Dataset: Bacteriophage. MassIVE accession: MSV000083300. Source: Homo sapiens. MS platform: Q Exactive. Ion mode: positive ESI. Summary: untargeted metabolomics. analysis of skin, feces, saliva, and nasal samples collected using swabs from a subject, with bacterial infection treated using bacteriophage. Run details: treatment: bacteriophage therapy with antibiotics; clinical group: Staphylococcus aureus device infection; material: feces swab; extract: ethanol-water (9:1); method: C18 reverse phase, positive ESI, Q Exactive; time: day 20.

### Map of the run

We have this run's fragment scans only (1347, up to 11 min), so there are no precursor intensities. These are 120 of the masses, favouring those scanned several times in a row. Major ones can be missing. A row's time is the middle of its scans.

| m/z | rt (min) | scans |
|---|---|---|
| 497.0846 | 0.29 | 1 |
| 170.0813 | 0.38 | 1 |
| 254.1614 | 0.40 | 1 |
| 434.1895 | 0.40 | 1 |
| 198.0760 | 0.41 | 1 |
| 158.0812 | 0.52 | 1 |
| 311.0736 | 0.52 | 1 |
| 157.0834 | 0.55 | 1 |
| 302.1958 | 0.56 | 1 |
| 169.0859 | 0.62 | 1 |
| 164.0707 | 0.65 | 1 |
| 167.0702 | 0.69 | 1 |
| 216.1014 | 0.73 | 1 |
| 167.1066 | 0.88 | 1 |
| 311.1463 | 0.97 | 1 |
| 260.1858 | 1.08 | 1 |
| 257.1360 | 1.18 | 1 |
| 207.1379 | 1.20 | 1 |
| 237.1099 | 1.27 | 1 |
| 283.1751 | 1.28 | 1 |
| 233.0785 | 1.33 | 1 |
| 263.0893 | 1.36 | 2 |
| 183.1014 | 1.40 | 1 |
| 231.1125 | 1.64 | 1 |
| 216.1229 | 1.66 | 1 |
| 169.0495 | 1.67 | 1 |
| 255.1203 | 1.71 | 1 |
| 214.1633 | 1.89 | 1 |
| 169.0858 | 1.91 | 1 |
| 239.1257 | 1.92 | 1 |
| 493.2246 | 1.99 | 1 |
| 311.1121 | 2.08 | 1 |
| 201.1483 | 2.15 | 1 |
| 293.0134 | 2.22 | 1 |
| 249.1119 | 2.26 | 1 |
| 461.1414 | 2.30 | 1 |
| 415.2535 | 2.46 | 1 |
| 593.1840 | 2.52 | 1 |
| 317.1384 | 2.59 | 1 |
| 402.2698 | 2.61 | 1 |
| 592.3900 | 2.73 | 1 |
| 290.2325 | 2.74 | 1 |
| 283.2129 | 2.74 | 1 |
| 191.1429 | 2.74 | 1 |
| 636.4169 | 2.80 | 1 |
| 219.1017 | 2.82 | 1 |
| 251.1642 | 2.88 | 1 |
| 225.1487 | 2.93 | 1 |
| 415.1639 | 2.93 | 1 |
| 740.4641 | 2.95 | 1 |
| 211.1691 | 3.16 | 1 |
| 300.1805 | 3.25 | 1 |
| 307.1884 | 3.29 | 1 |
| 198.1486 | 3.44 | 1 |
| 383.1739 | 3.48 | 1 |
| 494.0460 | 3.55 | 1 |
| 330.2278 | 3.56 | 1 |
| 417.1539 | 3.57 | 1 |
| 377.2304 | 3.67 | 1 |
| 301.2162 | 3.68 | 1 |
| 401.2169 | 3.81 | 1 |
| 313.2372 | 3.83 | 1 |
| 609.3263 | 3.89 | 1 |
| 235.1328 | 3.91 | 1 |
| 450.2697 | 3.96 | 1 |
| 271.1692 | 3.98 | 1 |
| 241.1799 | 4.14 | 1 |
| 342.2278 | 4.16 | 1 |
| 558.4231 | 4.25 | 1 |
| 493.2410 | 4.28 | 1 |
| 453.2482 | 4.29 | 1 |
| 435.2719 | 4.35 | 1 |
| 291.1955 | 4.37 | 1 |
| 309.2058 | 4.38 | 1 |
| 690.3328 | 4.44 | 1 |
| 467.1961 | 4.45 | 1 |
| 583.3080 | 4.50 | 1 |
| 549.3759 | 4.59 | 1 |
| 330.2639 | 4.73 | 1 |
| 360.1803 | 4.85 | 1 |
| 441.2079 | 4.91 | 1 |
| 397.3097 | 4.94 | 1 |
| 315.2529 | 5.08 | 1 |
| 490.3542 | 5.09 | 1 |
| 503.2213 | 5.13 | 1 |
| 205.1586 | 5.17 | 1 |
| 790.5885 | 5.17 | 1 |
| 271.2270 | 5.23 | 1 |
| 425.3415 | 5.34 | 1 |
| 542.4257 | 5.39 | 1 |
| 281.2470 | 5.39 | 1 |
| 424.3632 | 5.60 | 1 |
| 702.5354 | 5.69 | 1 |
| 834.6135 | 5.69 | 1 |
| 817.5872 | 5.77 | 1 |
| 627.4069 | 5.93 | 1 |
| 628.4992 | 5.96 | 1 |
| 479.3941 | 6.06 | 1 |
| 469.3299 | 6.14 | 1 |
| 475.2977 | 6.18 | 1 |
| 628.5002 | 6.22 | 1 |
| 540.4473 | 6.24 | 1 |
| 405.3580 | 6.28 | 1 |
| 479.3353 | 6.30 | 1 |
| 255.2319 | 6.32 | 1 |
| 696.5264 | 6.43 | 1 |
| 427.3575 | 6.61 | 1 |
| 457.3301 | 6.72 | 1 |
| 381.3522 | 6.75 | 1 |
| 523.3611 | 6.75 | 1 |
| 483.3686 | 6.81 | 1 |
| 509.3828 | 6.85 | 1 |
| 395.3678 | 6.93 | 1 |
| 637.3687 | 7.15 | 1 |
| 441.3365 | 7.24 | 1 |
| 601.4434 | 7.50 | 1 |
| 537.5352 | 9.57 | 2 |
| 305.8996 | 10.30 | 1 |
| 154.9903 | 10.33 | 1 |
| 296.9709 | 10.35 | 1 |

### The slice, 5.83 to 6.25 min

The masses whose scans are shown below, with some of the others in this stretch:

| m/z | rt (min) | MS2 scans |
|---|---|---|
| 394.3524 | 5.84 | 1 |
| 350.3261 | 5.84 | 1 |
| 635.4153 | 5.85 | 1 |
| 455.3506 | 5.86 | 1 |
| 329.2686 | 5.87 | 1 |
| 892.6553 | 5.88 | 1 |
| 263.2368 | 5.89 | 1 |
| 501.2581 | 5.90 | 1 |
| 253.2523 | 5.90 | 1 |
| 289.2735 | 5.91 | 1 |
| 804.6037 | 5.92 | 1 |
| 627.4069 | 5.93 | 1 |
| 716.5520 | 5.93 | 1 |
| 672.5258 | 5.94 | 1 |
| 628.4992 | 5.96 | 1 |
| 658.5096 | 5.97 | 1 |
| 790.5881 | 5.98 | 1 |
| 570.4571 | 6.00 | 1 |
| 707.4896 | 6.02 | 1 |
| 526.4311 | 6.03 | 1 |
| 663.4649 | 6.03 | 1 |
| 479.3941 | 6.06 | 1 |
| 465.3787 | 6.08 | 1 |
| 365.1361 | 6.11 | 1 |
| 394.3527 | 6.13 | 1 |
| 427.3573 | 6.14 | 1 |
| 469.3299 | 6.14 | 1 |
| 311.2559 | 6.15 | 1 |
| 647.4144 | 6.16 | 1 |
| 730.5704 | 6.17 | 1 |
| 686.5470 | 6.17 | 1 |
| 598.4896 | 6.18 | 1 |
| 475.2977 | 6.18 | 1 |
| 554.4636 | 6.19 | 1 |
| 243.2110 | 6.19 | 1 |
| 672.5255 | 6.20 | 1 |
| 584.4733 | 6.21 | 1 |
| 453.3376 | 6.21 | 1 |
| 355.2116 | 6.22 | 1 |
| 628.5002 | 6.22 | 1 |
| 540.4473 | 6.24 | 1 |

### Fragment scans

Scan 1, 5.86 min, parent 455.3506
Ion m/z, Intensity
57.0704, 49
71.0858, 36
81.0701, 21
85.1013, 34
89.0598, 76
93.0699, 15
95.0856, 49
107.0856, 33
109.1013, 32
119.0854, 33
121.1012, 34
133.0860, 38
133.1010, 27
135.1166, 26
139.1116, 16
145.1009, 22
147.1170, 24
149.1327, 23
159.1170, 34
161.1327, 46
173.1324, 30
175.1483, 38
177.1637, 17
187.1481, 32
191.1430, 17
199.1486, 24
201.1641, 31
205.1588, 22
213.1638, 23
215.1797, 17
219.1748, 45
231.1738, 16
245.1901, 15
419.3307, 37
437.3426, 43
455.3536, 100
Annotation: C30H47O3+; most likely C30H46O3 as [M+H]+. No structure assigned. Confidence 0.82.
Fragment ions: 57.0704 C4H9+; 71.0858 C5H11+; 81.0701 C6H9+; 85.1013 C6H13+; 93.0699 C7H9+; 95.0856 C7H11+; 107.0856 C8H11+; 109.1013 C8H13+; 119.0854 C9H11+; 121.1012 C9H13+; 133.1010 C10H13+; 135.1166 C10H15+; 139.1116 C9H15O+; 145.1009 C11H13+; 147.1170 C11H15+; 149.1327 C11H17+; 159.1170 C12H15+; 161.1327 C12H17+; 173.1324 C13H17+; 175.1483 C13H19+; 177.1637 C13H21+; 187.1481 C14H19+; 191.1430 C13H19O+; 199.1486 C15H19+; 201.1641 C15H21+; 205.1588 C14H21O+; 213.1638 C16H21+; 215.1797 C16H23+; 219.1748 C15H23O+; 231.1738 C16H23O+; 245.1901 C17H25O+; 419.3307 C30H43O+; 437.3426 C30H45O2+; 455.3536 precursor
Structure candidates for C30H46O3 [M+H]+, most likely first: CC1(C)CCC23CCC4(C)C(CCC5C6(C)C(=O)CC(=O)C(C)(C)C6CCC54C)C2C1OC3 (0.07); Anwuweizonic acid, CC(=CCCC(C)C1CCC2(C)C3=C(CCC12C)C1(C)CCC(=O)C(C)(C)C1CC3)C(=O)O (0.03); not listed (0.90)

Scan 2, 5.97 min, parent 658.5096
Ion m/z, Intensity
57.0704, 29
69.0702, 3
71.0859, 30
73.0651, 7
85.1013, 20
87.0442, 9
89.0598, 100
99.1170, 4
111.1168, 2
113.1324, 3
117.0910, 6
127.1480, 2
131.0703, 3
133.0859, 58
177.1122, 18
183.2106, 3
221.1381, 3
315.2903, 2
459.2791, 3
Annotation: Tentatively C13-Alcohol-10-ethoxylate, CCCCCCCCCCCCCOCCOCCOCCOCCOCCOCCOCCOCCOCCOCCO or a related isomer (C33H68O11, [M+NH4]+). Confidence 0.53. Class: Organooxygen compounds.
Fragment ions: 57.0704 C4H9+; 71.0859 C5H11+; 73.0651 C4H9O+; 85.1013 C6H13+; 87.0442 C4H7O2+; 89.0598 C4H9O2+; 117.0910 C6H13O2+; 133.0859 C6H13O3+; 177.1122 C8H17O4+
Structure candidates for C33H68O11 [M+NH4]+, most likely first: C13-Alcohol-10-ethoxylate, CCCCCCCCCCCCCOCCOCCOCCOCCOCCOCCOCCOCCOCCOCCO (0.38); CC(C)CCCCCCCCCCOCCOCCOCCOCCOCCOCCOCCOCCOCCOCCO (0.04); not listed (0.58)

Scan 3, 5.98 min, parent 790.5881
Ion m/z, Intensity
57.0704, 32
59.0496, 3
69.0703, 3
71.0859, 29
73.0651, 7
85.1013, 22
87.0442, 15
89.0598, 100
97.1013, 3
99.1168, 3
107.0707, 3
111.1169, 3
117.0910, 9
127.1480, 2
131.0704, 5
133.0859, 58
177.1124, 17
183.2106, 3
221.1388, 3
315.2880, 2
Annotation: C39H84NO14+; most likely C39H80O14 as [M+NH4]+. No structure assigned. Confidence 0.90. Class: Organooxygen compounds.
Fragment ions: 57.0704 C4H9+; 71.0859 C5H11+; 73.0651 C4H9O+; 85.1013 C6H13+; 87.0442 C4H7O2+; 89.0598 C4H9O2+; 117.0910 C6H13O2+; 131.0704 C6H11O3+; 133.0859 C6H13O3+; 177.1124 C8H17O4+
Structure candidates for C39H80O14 [M+NH4]+, most likely first: CCCCCCCCCCCCCOCCOCCOCCOCCOCCOCCOCCOCCOCCOCCOCCOCCOCCO (0.26); CC(C)CCCCCCCCCCOCCOCCOCCOCCOCCOCCOCCOCCOCCOCCOCCOCCOCCO (0.05); not listed (0.69)

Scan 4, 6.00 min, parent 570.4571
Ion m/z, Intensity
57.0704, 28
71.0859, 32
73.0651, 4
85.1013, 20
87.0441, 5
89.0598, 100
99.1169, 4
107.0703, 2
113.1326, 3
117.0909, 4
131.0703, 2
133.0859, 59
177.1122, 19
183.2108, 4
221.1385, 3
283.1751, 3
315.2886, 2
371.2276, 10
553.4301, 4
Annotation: Tentatively CCCCCCCCCCCCCOCCOCCOCCOCCOCCOCCOCCOCCO or a related isomer (C29H60O9, [M+NH4]+). Confidence 0.52. Class: Organooxygen compounds.
Fragment ions: 57.0704 C4H9+; 71.0859 C5H11+; 73.0651 C4H9O+; 85.1013 C6H13+; 87.0441 C4H7O2+; 89.0598 C4H9O2+; 133.0859 C6H13O3+; 177.1122 C8H17O4+; 371.2276 C16H35O9+
Structure candidates for C29H60O9 [M+NH4]+, most likely first: CCCCCCCCCCCCCOCCOCCOCCOCCOCCOCCOCCOCCO (0.41); CC(C)CCCCCCCCCCOCCOCCOCCOCCOCCOCCOCCOCCO (0.10); not listed (0.49)

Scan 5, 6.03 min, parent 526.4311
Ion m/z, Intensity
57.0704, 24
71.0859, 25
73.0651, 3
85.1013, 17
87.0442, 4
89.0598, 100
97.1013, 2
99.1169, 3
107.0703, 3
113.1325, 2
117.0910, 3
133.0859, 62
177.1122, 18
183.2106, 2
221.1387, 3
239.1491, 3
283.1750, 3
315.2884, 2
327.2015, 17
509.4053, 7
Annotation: Tentatively CCCCCCCCCCCCCOCCOCCOCCOCCOCCOCCOCCO or a related isomer (C27H56O8, [M+NH4]+). Confidence 0.69. Class: Organooxygen compounds.
Fragment ions: 57.0704 C4H9+; 71.0859 C5H11+; 85.1013 C6H13+; 327.2015 C14H31O8+; 509.4053 C27H57O8+

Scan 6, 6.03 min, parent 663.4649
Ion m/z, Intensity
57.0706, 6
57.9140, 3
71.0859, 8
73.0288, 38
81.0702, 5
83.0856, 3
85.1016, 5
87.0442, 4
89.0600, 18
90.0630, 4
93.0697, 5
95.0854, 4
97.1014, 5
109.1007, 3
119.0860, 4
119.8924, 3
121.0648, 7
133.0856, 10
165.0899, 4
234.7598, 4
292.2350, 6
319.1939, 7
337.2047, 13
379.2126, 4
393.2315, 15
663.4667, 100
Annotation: Appears at about the same time as scan 2, and together they fit one molecule, C33H68O11, as [M+NH4]+ there and [M+Na]+ here. That would make the ion C33H68NaO11+.
Fragment ions: 57.0706 C4H9+; 71.0859 C5H11+; 73.0288 C3H5O2+; 81.0702 C6H9+; 83.0856 C6H11+; 85.1016 C6H13+; 87.0442 C4H7O2+; 89.0600 C4H9O2+; 93.0697 C7H9+; 95.0854 C7H11+; 97.1014 C7H13+; 109.1007 C8H13+; 119.0860 C9H11+; 121.0648 C8H9O+; 133.0856 C6H13O3+; 663.4667 precursor

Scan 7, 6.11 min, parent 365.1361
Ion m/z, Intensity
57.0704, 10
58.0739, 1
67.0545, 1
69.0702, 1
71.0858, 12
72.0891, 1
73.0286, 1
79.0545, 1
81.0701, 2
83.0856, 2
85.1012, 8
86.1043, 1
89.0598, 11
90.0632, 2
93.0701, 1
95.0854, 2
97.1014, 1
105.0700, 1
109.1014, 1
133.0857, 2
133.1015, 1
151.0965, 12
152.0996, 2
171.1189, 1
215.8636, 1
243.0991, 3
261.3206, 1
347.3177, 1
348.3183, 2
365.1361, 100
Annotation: Tentative composition C20H22NaO5+. A better scan would help confirm this. Confidence 0.69.
Fragment ions: 57.0704 C4H9+; 67.0545 C5H7+; 69.0702 C5H9+; 71.0858 C5H11+; 73.0286 C3H5O2+; 79.0545 C6H7+; 81.0701 C6H9+; 83.0856 C6H11+; 85.1012 C6H13+; 93.0701 C7H9+; 95.0854 C7H11+; 97.1014 C7H13+; 105.0700 C8H9+; 109.1014 C8H13+; 133.1015 C10H13+; 151.0965 C6H15O4+; 243.0991 C13H16NaO3+; 365.1361 precursor

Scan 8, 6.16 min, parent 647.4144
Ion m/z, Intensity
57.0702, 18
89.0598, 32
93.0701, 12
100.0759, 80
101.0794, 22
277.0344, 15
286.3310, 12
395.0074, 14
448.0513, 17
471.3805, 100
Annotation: Small ions: 100.0759 C5H10NO+, 93.0701 C7H9+, 89.0598 C4H9O2+, 57.0702 C4H9+.

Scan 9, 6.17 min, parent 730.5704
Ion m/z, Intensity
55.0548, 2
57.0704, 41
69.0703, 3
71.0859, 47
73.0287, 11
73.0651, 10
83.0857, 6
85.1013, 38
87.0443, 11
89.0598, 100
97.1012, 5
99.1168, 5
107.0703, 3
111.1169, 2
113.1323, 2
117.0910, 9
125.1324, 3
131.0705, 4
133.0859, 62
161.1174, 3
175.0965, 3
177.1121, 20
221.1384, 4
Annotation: Tentatively CCCCCCCCCCCCCCCOCCOCCOCCOCCOCCOCCOCCOCCOCCOCCOCCO or a related isomer (C37H76O12, [M+NH4]+). Confidence 0.51.
Fragment ions: 57.0704 C4H9+; 71.0859 C5H11+; 73.0287 C3H5O2+; 73.0651 C4H9O+; 83.0857 C6H11+; 85.1013 C6H13+; 87.0443 C4H7O2+; 89.0598 C4H9O2+; 97.1012 C7H13+; 99.1168 C7H15+; 117.0910 C6H13O2+; 133.0859 C6H13O3+; 177.1121 C8H17O4+; 221.1384 C10H21O5+

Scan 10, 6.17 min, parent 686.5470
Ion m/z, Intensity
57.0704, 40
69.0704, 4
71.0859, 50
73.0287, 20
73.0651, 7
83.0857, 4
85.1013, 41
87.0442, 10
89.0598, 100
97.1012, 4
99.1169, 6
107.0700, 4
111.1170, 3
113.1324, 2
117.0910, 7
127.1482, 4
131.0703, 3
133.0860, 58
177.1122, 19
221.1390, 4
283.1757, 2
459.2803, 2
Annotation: Small ions: 133.0860 C6H13O3+, 117.0910 C6H13O2+, 99.1169 C7H15+, 89.0598 C4H9O2+, 87.0442 C4H7O2+, 85.1013 C6H13+, 73.0651 C4H9O+, 73.0287 C3H5O2+, 71.0859 C5H11+, 57.0704 C4H9+.

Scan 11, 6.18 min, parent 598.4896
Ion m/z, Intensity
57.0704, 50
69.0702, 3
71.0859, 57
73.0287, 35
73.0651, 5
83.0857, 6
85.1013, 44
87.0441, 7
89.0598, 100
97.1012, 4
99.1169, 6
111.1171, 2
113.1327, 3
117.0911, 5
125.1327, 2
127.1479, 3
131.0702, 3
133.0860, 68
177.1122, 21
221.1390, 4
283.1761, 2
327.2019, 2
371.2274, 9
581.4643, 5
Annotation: Tentatively CCCCCCCCCCCCCCCOCCOCCOCCOCCOCCOCCOCCOCCO or a related isomer (C31H64O9, [M+NH4]+). Confidence 0.65. Class: Organooxygen compounds.
Fragment ions: 57.0704 C4H9+; 71.0859 C5H11+; 73.0287 C3H5O2+; 73.0651 C4H9O+; 83.0857 C6H11+; 85.1013 C6H13+; 87.0441 C4H7O2+; 99.1169 C7H15+; 117.0911 C6H13O2+; 371.2274 C16H35O9+; 581.4643 C31H65O9+

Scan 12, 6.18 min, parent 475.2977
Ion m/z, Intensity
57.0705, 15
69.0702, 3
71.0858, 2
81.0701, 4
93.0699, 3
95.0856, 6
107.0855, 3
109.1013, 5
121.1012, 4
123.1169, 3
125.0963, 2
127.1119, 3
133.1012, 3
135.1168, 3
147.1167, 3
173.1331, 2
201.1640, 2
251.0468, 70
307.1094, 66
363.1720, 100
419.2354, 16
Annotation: Tentatively bis(2,4-ditert-butylphenyl) hydrogen phosphate, CC(C)(C)c1ccc(OP(=O)(O)Oc2ccc(C(C)(C)C)cc2C(C)(C)C)c(C(C)(C)C)c1 (C28H43O4P, [M+H]+). Confidence 0.56.
Fragment ions: 57.0705 C4H9+; 81.0701 C6H9+; 95.0856 C7H11+; 109.1013 C8H13+; 121.1012 C9H13+; 251.0468 C12H12O4P+; 307.1094 C16H20O4P+; 363.1720 C20H28O4P+; 419.2354 C24H36O4P+
Structure candidates for C28H43O4P [M+H]+, most likely first: bis(2,4-ditert-butylphenyl) hydrogen phosphate, CC(C)(C)c1ccc(OP(=O)(O)Oc2ccc(C(C)(C)C)cc2C(C)(C)C)c(C(C)(C)C)c1 (0.56); not listed (0.44)

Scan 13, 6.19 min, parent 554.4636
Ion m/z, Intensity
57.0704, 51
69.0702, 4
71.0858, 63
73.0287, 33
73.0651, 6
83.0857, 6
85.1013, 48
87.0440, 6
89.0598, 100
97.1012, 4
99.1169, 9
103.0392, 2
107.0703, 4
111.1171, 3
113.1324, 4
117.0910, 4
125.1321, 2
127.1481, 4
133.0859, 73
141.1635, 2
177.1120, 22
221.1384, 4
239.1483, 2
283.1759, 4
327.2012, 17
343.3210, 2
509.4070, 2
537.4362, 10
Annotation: Tentatively CCCCCCCCCCCCCCCOCCOCCOCCOCCOCCOCCOCCO or a related isomer (C29H60O8, [M+NH4]+). Confidence 0.64.
Fragment ions: 57.0704 C4H9+; 69.0702 C5H9+; 71.0858 C5H11+; 73.0287 C3H5O2+; 73.0651 C4H9O+; 83.0857 C6H11+; 85.1013 C6H13+; 87.0440 C4H7O2+; 99.1169 C7H15+; 117.0910 C6H13O2+; 327.2012 C14H31O8+; 537.4362 C29H61O8+

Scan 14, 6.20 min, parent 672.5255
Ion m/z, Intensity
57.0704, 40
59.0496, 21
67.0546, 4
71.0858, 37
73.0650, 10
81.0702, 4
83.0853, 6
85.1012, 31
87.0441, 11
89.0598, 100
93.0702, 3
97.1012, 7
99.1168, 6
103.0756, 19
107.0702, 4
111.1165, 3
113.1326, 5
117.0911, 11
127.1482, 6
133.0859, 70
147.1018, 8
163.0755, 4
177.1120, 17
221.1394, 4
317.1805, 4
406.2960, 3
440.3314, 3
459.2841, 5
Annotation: Tentatively CCCCCCCCCCCCCCOCCOCCOCCOCCOCCOCCOCCOCCOCCOCCO or a related isomer (C34H70O11, [M+NH4]+). Confidence 0.58. Class: Organooxygen compounds.
Fragment ions: 57.0704 C4H9+; 59.0496 C3H7O+; 71.0858 C5H11+; 73.0650 C4H9O+; 81.0702 C6H9+; 83.0853 C6H11+; 85.1012 C6H13+; 87.0441 C4H7O2+; 89.0598 C4H9O2+; 97.1012 C7H13+; 99.1168 C7H15+; 103.0756 C5H11O2+; 113.1326 C8H17+; 117.0911 C6H13O2+; 127.1482 C9H19+; 133.0859 C6H13O3+; 147.1018 C7H15O3+; 177.1120 C8H17O4+

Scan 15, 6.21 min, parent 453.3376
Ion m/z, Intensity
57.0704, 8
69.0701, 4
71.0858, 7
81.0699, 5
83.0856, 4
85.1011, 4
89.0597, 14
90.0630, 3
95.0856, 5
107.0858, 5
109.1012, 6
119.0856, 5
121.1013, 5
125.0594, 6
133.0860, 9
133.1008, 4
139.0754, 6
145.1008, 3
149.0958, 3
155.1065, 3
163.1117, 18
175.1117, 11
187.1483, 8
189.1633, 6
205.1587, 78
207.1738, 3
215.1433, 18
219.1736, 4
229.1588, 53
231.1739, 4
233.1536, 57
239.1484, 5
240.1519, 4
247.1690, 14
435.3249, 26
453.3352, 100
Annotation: Ion formula C30H45O3+; adduct and structure open. A better scan would help confirm this. Confidence 0.96.
Fragment ions: 57.0704 C4H9+; 69.0701 C5H9+; 71.0858 C5H11+; 81.0699 C6H9+; 83.0856 C6H11+; 85.1011 C6H13+; 95.0856 C7H11+; 107.0858 C8H11+; 109.1012 C8H13+; 119.0856 C9H11+; 121.1013 C9H13+; 125.0594 C7H9O2+; 133.1008 C10H13+; 139.0754 C8H11O2+; 145.1008 C11H13+; 149.0958 C10H13O+; 155.1065 C9H15O2+; 163.1117 C11H15O+; 175.1117 C12H15O+; 187.1483 C14H19+; 189.1633 C14H21+; 205.1587 C14H21O+; 207.1738 C14H23O+; 215.1433 C15H19O+; 219.1736 C15H23O+; 229.1588 C16H21O+; 231.1739 C16H23O+; 233.1536 C15H21O2+; 247.1690 C16H23O2+; 435.3249 C30H43O2+; 453.3352 precursor

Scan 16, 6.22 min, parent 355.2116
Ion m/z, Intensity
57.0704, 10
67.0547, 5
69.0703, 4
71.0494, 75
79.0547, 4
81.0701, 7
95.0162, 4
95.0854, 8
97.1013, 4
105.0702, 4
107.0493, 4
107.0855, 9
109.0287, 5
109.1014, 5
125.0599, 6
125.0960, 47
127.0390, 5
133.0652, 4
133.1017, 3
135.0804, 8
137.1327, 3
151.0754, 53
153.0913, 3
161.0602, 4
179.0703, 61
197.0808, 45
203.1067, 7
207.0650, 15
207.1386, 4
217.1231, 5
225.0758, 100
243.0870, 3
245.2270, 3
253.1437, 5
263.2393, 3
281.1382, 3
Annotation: C19H31O6+; most likely C19H30O6 as [M+H]+. No structure assigned. Confidence 0.82.
Fragment ions: 57.0704 C4H9+; 67.0547 C5H7+; 69.0703 C5H9+; 71.0494 C4H7O+; 81.0701 C6H9+; 95.0854 C7H11+; 105.0702 C8H9+; 107.0493 C7H7O+; 107.0855 C8H11+; 109.0287 C6H5O2+; 109.1014 C8H13+; 125.0599 C7H9O2+; 125.0960 C8H13O+; 127.0390 C6H7O3+; 133.0652 C9H9O+; 135.0804 C9H11O+; 151.0754 C9H11O2+; 179.0703 C10H11O3+; 197.0808 C10H13O4+; 225.0758 C11H13O5+; 253.1437 C14H21O4+

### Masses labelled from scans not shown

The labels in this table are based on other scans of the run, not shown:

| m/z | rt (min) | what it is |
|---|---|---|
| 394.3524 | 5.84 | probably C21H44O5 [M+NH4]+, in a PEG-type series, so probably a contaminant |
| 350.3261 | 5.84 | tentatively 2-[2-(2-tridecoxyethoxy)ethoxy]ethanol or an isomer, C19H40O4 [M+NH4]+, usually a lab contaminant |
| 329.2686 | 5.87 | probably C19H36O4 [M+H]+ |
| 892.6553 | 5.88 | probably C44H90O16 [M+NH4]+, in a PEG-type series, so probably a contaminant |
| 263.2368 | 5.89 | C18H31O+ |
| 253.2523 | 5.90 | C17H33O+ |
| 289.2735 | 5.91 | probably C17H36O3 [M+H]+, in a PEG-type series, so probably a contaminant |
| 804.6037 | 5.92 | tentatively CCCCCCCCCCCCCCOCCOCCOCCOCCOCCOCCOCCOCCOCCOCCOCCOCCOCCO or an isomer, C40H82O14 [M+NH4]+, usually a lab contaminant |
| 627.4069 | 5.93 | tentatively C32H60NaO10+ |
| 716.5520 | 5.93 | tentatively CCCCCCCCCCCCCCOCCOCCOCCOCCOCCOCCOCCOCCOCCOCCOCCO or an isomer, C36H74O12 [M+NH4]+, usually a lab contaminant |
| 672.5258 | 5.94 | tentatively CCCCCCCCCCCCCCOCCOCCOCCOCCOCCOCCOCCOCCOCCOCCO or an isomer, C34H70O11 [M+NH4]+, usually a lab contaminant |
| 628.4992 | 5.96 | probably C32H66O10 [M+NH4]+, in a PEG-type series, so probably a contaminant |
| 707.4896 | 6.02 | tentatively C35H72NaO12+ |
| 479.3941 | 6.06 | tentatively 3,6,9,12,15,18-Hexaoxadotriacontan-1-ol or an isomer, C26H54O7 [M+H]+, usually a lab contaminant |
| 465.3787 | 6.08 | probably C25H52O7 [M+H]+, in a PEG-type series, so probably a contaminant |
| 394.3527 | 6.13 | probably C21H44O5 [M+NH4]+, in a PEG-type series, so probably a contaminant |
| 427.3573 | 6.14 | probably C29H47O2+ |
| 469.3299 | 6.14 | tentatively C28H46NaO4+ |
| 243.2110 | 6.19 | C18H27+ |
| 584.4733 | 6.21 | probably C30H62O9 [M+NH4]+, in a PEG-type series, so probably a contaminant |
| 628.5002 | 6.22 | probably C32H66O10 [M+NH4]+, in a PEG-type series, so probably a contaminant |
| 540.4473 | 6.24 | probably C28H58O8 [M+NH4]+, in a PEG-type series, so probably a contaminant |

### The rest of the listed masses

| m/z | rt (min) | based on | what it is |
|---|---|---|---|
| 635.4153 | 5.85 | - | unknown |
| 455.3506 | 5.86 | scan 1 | probably C30H46O3 [M+H]+ |
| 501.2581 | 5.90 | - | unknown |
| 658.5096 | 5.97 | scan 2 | tentatively C13-Alcohol-10-ethoxylate or an isomer, C33H68O11 [M+NH4]+, usually a lab contaminant |
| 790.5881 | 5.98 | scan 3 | probably C39H80O14 [M+NH4]+, in a PEG-type series, so probably a contaminant |
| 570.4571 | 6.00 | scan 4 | tentatively CCCCCCCCCCCCCOCCOCCOCCOCCOCCOCCOCCOCCO or an isomer, C29H60O9 [M+NH4]+, usually a lab contaminant |
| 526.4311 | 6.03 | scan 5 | tentatively CCCCCCCCCCCCCOCCOCCOCCOCCOCCOCCOCCO or an isomer, C27H56O8 [M+NH4]+, usually a lab contaminant |
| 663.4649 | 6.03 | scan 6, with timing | probably [M+Na]+ of the molecule that gives 658.5096 (tentatively C13-Alcohol-10-ethoxylate or an isomer), usually a lab contaminant |
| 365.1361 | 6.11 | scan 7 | tentatively C20H22NaO5+ |
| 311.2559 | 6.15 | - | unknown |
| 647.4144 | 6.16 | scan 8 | unknown |
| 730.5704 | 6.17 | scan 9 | tentatively CCCCCCCCCCCCCCCOCCOCCOCCOCCOCCOCCOCCOCCOCCOCCOCCO or an isomer, C37H76O12 [M+NH4]+, usually a lab contaminant |
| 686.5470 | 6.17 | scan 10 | unknown |
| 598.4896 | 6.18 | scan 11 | tentatively CCCCCCCCCCCCCCCOCCOCCOCCOCCOCCOCCOCCOCCO or an isomer, C31H64O9 [M+NH4]+, usually a lab contaminant |
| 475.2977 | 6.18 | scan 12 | tentatively bis(2,4-ditert-butylphenyl) hydrogen phosphate, C28H43O4P [M+H]+, usually a lab contaminant |
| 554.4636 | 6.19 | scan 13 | tentatively CCCCCCCCCCCCCCCOCCOCCOCCOCCOCCOCCOCCO or an isomer, C29H60O8 [M+NH4]+, usually a lab contaminant |
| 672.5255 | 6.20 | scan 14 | tentatively CCCCCCCCCCCCCCOCCOCCOCCOCCOCCOCCOCCOCCOCCOCCO or an isomer, C34H70O11 [M+NH4]+, usually a lab contaminant |
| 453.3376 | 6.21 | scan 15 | probably C30H45O3+ |
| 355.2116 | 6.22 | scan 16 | probably C19H30O6 [M+H]+ |

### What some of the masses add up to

- At 5.97 min, 2 masses probably come from one molecule, tentatively C13-Alcohol-10-ethoxylate or an isomer (C33H68O11), usually a lab contaminant: 658.5096 [M+NH4]+ and 663.4649 [M+Na]+.